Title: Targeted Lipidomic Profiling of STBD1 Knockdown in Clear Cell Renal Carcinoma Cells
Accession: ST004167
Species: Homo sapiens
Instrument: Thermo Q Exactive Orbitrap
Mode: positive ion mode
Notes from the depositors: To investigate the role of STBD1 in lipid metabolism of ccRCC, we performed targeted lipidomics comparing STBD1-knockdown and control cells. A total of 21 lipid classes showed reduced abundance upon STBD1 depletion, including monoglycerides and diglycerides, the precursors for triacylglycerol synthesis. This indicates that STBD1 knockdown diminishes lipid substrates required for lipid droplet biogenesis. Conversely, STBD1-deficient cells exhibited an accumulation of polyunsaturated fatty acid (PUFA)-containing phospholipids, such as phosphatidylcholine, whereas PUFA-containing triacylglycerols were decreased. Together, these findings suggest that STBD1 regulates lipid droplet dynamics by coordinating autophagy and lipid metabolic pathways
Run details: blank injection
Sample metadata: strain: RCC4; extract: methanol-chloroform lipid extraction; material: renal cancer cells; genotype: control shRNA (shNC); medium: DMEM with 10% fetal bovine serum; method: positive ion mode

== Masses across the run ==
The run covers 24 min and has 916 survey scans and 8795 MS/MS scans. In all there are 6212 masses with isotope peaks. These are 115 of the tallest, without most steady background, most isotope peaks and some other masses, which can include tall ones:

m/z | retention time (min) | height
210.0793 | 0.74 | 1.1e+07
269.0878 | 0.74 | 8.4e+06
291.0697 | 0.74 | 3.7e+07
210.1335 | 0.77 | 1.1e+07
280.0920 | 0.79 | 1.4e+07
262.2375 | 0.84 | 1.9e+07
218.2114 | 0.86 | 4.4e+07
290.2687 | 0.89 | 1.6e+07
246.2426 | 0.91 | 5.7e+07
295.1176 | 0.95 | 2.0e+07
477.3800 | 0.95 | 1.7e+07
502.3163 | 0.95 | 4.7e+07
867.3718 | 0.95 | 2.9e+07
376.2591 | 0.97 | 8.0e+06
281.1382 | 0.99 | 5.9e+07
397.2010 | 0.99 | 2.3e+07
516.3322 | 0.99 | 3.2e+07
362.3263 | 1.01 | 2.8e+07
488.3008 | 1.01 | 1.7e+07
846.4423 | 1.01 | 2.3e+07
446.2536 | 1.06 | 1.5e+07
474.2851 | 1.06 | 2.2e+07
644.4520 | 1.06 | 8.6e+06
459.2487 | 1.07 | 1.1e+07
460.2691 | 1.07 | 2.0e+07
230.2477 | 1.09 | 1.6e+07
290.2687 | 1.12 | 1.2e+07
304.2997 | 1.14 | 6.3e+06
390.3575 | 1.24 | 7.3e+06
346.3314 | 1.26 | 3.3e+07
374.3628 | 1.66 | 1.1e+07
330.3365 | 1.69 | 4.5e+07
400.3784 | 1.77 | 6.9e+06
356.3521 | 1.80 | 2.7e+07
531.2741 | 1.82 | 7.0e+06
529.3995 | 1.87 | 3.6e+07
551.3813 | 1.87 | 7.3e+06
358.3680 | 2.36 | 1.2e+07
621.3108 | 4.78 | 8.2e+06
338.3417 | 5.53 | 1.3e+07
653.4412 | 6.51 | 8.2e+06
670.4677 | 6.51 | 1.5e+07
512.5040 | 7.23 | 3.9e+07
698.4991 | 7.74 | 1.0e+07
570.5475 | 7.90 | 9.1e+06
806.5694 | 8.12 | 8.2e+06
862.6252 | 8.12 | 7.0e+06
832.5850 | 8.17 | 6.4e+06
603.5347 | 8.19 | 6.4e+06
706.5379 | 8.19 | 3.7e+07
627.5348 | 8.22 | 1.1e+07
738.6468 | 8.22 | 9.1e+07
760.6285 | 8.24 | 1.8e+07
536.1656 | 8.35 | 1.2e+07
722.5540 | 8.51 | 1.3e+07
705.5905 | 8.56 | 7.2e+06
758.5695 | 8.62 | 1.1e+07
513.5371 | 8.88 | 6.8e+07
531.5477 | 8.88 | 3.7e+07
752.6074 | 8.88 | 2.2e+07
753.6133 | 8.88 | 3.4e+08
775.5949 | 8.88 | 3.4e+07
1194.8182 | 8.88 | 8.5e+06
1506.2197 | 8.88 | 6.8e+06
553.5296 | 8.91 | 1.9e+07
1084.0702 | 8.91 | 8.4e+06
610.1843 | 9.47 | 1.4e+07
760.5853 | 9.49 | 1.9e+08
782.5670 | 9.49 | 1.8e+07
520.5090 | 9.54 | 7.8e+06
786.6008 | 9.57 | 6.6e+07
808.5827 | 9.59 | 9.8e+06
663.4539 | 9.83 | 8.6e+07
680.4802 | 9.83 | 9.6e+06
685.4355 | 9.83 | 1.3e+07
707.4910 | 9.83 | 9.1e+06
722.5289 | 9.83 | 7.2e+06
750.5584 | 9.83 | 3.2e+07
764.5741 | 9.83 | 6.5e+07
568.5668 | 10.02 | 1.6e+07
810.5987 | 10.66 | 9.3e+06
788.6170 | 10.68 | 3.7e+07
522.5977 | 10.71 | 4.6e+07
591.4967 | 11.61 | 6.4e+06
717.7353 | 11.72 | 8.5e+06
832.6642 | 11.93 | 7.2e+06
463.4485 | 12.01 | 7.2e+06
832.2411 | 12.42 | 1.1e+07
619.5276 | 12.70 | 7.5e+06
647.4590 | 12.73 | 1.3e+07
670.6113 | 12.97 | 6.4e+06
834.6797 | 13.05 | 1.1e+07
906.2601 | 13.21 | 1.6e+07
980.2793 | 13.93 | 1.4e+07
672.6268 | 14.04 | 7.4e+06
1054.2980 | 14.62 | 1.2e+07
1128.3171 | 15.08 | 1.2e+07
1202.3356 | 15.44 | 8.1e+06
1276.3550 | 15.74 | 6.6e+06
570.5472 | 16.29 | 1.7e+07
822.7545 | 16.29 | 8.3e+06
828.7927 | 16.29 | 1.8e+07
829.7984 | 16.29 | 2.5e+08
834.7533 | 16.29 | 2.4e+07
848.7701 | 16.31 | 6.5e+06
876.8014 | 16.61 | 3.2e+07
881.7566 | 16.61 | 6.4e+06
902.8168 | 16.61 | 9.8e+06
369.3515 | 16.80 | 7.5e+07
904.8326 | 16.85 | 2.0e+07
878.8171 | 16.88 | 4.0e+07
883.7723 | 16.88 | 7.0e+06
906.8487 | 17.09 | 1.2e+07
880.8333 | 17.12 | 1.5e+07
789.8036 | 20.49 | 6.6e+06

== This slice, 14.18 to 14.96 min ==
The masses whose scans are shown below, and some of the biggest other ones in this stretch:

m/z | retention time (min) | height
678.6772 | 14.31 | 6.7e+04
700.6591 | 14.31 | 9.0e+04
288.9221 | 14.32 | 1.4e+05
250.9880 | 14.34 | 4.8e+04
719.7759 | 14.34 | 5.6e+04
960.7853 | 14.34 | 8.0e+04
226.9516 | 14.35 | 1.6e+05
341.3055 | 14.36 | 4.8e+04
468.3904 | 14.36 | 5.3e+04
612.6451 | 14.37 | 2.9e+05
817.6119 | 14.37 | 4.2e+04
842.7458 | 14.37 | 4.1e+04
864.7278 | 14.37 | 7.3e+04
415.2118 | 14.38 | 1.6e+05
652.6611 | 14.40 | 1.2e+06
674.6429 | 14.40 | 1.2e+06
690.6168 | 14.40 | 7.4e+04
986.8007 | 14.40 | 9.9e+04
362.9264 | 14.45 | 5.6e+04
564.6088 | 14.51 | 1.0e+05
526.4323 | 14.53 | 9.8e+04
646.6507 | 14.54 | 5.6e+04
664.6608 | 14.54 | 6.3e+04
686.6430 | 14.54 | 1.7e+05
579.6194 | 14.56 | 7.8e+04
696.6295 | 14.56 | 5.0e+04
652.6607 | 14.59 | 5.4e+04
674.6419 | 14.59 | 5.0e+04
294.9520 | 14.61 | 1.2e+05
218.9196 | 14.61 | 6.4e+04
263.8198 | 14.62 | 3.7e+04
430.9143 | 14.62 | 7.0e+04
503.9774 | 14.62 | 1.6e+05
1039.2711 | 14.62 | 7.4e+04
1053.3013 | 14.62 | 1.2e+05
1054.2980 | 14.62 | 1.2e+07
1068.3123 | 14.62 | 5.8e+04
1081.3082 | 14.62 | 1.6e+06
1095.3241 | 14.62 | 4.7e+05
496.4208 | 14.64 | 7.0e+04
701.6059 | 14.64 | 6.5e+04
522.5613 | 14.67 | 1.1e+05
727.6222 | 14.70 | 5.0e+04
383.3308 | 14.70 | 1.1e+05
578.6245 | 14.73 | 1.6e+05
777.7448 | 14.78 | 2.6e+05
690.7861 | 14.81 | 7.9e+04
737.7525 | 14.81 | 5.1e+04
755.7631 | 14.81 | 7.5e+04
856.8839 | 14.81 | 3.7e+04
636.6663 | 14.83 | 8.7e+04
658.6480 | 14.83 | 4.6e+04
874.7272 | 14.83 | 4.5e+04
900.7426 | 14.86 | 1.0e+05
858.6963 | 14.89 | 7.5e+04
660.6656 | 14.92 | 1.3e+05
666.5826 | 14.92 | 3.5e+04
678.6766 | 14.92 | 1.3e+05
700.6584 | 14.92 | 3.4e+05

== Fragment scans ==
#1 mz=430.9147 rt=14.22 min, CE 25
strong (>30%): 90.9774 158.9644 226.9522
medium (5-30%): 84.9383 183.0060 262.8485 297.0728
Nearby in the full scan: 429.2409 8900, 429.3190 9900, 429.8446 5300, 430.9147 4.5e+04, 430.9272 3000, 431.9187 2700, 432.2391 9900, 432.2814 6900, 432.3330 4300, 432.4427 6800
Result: Reads as salt cluster ion.

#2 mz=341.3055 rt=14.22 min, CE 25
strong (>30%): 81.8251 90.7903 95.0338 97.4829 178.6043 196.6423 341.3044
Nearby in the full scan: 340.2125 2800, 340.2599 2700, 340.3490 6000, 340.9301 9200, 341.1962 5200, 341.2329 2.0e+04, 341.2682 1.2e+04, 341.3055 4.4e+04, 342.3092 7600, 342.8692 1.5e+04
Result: Ion formula probably C21H41O3+. A better scan would help confirm this. Much of the strong signal is not assigned to this ion. The spectrum may be mixed.

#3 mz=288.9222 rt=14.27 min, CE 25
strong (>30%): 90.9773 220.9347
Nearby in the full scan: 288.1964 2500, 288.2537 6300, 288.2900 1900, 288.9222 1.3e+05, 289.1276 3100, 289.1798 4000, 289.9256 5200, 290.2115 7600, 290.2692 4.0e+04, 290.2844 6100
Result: Reads as inorganic or metal-containing ion.

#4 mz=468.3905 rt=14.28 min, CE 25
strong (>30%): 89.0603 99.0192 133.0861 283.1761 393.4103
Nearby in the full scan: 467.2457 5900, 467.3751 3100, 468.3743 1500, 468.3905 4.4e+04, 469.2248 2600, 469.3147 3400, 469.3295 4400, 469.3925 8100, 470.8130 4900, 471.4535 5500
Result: Ion formula probably C24H54NO7+.
Possible structures for C24H50O7 [M+NH4]+ (probability): Hexaethylene glycol monododecyl ether, CCCCCCCCCCCCOCCOCCOCCOCCOCCOCCO (24%); something else (76%)
Peak assignments: 283.1761 C12H27O7+ (C12H27N lost)

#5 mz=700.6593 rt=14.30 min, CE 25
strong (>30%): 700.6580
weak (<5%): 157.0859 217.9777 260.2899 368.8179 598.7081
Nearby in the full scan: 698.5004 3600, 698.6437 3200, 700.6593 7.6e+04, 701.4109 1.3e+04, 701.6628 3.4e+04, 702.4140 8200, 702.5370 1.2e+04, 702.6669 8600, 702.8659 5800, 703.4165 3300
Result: Composition C44H87NNaO3+; not identified further. Another ion of the same compound would help confirm this.

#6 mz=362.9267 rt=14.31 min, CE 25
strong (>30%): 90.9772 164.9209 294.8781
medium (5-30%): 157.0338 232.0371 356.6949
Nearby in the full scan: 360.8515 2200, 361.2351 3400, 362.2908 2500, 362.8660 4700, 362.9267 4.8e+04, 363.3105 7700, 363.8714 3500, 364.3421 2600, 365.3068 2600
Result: Reads as salt cluster ion.

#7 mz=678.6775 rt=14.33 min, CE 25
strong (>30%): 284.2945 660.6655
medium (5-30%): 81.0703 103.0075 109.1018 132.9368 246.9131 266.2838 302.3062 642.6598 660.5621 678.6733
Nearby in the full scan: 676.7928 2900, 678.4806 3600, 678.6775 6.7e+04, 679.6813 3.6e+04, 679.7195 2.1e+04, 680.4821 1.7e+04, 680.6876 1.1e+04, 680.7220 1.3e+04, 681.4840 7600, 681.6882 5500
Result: Composition C44H88NO3+; not identified further.

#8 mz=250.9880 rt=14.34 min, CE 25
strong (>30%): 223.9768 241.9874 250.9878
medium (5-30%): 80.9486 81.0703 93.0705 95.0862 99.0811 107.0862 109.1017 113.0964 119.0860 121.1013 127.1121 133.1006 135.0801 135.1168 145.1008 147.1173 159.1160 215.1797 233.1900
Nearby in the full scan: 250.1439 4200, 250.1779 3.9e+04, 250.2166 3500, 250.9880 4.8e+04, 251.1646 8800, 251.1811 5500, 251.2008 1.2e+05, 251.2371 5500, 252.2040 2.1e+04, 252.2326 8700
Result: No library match. No confident formula. The spectrum may be mixed.

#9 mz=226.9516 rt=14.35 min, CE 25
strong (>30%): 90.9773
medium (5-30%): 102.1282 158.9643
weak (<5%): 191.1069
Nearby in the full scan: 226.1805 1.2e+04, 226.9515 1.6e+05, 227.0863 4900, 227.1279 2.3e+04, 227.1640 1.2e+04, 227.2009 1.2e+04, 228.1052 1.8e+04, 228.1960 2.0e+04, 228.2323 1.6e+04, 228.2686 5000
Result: Reads as salt cluster ion.

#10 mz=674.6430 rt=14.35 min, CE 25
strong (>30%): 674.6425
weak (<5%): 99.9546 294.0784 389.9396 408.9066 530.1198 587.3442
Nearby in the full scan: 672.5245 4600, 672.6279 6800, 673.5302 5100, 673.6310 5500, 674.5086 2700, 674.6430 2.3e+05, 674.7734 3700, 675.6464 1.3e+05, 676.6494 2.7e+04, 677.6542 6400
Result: Composition C42H85NNaO3+; not identified further. Another ion of the same compound would help confirm this.

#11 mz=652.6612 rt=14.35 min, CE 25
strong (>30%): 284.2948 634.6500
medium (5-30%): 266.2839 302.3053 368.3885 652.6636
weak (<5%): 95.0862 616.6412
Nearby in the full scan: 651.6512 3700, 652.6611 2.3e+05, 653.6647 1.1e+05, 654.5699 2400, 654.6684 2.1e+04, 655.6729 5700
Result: Elutes with scan 10, and the two masses fit one molecule, C42H85NO3, as [M+Na]+ there and [M+H]+ here. So this ion is probably C42H86NO3+.

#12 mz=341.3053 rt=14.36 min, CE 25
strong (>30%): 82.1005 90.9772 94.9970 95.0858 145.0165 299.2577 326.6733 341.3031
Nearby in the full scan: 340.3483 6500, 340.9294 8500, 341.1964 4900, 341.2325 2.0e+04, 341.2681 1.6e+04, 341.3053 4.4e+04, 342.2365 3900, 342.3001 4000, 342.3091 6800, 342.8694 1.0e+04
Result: Ion formula probably C21H41O3+. The spectrum may be mixed.

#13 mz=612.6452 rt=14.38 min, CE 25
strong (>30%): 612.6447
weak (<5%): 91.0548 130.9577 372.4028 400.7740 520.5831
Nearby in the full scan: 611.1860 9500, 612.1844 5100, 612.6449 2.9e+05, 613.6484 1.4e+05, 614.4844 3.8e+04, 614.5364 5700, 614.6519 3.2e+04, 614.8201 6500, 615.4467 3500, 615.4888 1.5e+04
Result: Likely formula C43H82N ([M]+, ion C43H82N+). Class: Benzene and substituted derivatives.
Possible structures (probability): benzyl(tridodecyl)azanium, CCCCCCCCCCCC[N+](CCCCCCCCCCCC)(CCCCCCCCCCCC)Cc1ccccc1 as [M]+ (47%); N-benzyl-N-octadecyloctadecan-1-amine, CCCCCCCCCCCCCCCCCCN(CCCCCCCCCCCCCCCCCC)Cc1ccccc1 as [M+H]+ (13%); CC(C)CCCCCCCCCCCCCCCN(CCCCCCCCCCCCCCCC(C)C)Cc1ccccc1 as [M+H]+ (12%); something else (28%)
Peak assignments: 612.6447 precursor; 520.5831 C36H74N+ (C7H8 lost); 91.0548 C7H7+

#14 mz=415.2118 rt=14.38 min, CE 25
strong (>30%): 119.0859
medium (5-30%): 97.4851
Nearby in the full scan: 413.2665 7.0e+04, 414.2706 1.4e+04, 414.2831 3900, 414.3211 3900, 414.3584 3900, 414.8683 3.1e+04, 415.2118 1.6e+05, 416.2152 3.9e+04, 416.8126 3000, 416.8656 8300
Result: Ion formula probably C24H31O6+.
Peak assignments: 119.0859 C9H11+

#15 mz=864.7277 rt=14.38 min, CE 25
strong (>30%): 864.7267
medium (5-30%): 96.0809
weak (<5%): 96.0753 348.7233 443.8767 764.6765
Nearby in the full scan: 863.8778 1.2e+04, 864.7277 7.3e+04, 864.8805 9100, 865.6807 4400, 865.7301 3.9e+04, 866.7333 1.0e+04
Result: Likely the lipid HexCer 44:0;O2 (C50H99NO8, [M+Na]+). Another ion of the same compound would help confirm this.
Peak assignments: 864.7267 precursor; 764.6765 C45H91NNaO6+ (C5H8O2 lost); 96.0809 C6H10N+

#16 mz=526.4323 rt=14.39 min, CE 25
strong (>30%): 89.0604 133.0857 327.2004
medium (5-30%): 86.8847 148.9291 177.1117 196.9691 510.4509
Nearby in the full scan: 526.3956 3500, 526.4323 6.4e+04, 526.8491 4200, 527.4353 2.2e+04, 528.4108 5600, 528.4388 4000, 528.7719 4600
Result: Ion formula probably C27H60NO8+. This spectrum alone may not be enough to confirm it.
Possible structures for C27H56O8 [M+NH4]+ (probability): CCCCCCCCCCCCCOCCOCCOCCOCCOCCOCCOCCO (11%); CC(C)CCCCCCCCCCOCCOCCOCCOCCOCCOCCOCCO (9%); something else (80%)

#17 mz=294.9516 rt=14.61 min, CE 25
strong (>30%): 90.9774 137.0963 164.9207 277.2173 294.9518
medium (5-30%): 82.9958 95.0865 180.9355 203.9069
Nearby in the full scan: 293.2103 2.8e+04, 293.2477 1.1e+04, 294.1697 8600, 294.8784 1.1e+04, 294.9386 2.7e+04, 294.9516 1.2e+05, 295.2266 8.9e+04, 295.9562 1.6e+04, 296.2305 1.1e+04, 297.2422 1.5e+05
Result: Reads as inorganic or metal-containing ion. A better scan would help confirm this. The spectrum may be mixed.

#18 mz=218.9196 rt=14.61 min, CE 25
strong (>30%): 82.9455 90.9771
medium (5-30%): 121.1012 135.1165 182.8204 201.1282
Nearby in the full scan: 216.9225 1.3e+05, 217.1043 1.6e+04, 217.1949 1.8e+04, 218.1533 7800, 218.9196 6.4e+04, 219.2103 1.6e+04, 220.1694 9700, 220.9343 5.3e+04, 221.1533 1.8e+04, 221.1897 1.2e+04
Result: Reads as inorganic or metal-containing ion.

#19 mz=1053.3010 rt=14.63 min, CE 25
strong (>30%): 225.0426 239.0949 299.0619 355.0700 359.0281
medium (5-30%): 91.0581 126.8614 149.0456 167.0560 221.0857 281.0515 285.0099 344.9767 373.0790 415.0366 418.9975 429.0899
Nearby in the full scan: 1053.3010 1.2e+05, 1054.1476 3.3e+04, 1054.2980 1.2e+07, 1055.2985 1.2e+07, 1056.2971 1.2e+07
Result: Reads as siloxane background ion.

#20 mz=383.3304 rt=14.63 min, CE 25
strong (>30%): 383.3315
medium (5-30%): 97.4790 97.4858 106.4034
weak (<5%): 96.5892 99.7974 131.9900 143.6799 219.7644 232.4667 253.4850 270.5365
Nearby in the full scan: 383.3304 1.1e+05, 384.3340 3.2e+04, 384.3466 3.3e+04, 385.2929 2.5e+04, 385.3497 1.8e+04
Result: Ion formula probably C27H43O+. A better scan would help confirm this.

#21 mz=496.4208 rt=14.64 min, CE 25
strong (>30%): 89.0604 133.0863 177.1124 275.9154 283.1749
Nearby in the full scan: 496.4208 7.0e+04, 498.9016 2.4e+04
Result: Likely formula C26H54O7 ([M+NH4]+, ion C26H58NO7+).

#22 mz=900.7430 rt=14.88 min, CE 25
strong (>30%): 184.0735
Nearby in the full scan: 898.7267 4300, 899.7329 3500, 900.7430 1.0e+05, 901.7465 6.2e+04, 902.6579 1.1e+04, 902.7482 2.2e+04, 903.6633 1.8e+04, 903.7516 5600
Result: Level 3: PC 44:1 | C52H102NO8P | [M+H]+.
Peak assignments: 184.0735 C5H15NO4P+

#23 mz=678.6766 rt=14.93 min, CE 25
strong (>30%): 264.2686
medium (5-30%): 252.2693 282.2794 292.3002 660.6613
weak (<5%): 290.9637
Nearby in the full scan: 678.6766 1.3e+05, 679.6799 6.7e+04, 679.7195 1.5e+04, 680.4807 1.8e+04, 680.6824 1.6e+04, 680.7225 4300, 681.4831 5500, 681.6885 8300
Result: Fragments are those of a ceramide. Mass fits Cer 18:1;O2/26:0, C44H87NO3, as [M+H]+. Double-bond positions are not determined.
Peak assignments: 252.2693 C17H34N+

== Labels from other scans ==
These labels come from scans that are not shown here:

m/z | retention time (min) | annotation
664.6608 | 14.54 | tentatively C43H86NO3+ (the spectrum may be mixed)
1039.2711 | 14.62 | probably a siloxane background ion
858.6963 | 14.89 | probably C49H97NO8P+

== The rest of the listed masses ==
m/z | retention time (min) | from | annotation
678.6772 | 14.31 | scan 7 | probably C44H88NO3+
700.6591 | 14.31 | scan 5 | probably C44H87NNaO3+
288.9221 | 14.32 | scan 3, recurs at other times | probably an inorganic or metal-containing ion (perhaps background, or a peak's tail)
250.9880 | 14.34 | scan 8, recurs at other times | no label (perhaps background, or a peak's tail)
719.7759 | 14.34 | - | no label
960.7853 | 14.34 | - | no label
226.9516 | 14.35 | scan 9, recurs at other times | probably a salt cluster ion (perhaps background, or a peak's tail)
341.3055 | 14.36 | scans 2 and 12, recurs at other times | tentatively C21H41O3+ (the spectrum may be mixed) (perhaps background, or a peak's tail)
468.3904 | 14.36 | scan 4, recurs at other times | tentatively C24H54NO7+ (perhaps background, or a peak's tail)
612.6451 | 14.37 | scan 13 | probably C43H82N [M]+
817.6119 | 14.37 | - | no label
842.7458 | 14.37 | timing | probably [M+H]+ of the molecule that gives 864.7278 (likely HexCer 44:0;O2)
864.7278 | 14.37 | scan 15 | likely HexCer 44:0;O2, C50H99NO8 [M+Na]+
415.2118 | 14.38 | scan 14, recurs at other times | tentatively C24H31O6+ (perhaps background, or a peak's tail)
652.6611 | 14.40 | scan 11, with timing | probably [M+H]+ of the molecule that gives 674.6429 (C42H85NO3)
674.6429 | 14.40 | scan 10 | probably C42H85NNaO3+, which with 652.6611 and 690.6168 fits [M+Na]+ of C42H85NO3
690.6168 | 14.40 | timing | probably [M+K]+ of the molecule that gives 674.6429 (C42H85NO3)
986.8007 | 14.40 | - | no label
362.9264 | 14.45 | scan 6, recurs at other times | probably a salt cluster ion (perhaps background, or a peak's tail)
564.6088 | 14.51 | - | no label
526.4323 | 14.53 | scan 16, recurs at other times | tentatively C27H60NO8+ (perhaps background, or a peak's tail)
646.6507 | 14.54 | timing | probably [M+H-H2O]+ of the molecule that gives 664.6608 (tentatively C43H85NO3)
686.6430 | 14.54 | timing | probably [M+Na]+ of the molecule that gives 664.6608 (tentatively C43H85NO3)
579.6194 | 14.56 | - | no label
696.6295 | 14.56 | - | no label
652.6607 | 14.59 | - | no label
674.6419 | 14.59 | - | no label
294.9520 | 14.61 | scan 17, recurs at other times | probably an inorganic or metal-containing ion (perhaps background, or a peak's tail)
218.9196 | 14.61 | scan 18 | probably an inorganic or metal-containing ion
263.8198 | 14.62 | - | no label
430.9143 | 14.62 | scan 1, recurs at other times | probably a salt cluster ion (perhaps background, or a peak's tail)
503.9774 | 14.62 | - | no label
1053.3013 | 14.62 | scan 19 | probably a siloxane background ion
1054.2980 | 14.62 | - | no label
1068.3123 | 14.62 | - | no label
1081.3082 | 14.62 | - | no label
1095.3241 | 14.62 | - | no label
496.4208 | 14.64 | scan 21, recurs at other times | probably C26H54O7 [M+NH4]+ (perhaps background, or a peak's tail)
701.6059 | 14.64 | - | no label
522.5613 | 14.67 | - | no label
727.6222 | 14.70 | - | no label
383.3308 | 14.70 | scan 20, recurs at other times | tentatively C27H43O+ (perhaps background, or a peak's tail)
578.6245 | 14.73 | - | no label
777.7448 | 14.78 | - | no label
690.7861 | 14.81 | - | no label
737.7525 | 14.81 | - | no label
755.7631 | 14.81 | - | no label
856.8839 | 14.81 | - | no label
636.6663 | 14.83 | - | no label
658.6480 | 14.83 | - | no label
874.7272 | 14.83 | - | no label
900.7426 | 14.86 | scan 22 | PC 44:1, C52H102NO8P [M+H]+
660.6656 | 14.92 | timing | probably [M+H-H2O]+ of the molecule that gives 678.6766 (Cer 18:1;O2/26:0)
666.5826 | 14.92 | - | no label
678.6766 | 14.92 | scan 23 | Cer 18:1;O2/26:0, C44H87NO3 [M+H]+
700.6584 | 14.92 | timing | probably [M+Na]+ of the molecule that gives 678.6766 (Cer 18:1;O2/26:0)

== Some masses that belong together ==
- At 14.37 min, 2 masses probably come from one molecule, likely HexCer 44:0;O2 (C50H99NO8): 864.7278 [M+Na]+ and 842.7458 [M+H]+.
- At 14.40 min, 3 masses probably come from one molecule, C42H85NO3: 674.6429 [M+Na]+, 652.6611 [M+H]+ and 690.6168 [M+K]+.
- At 14.54 min, 3 masses probably come from one molecule, C43H85NO3: 664.6608 [M+H]+, 686.6430 [M+Na]+ and 646.6507 [M+H-H2O]+.
- At 14.92 min, 3 masses probably come from one molecule, Cer 18:1;O2/26:0 (C44H87NO3): 678.6766 [M+H]+, 700.6584 [M+Na]+ and 660.6656 [M+H-H2O]+.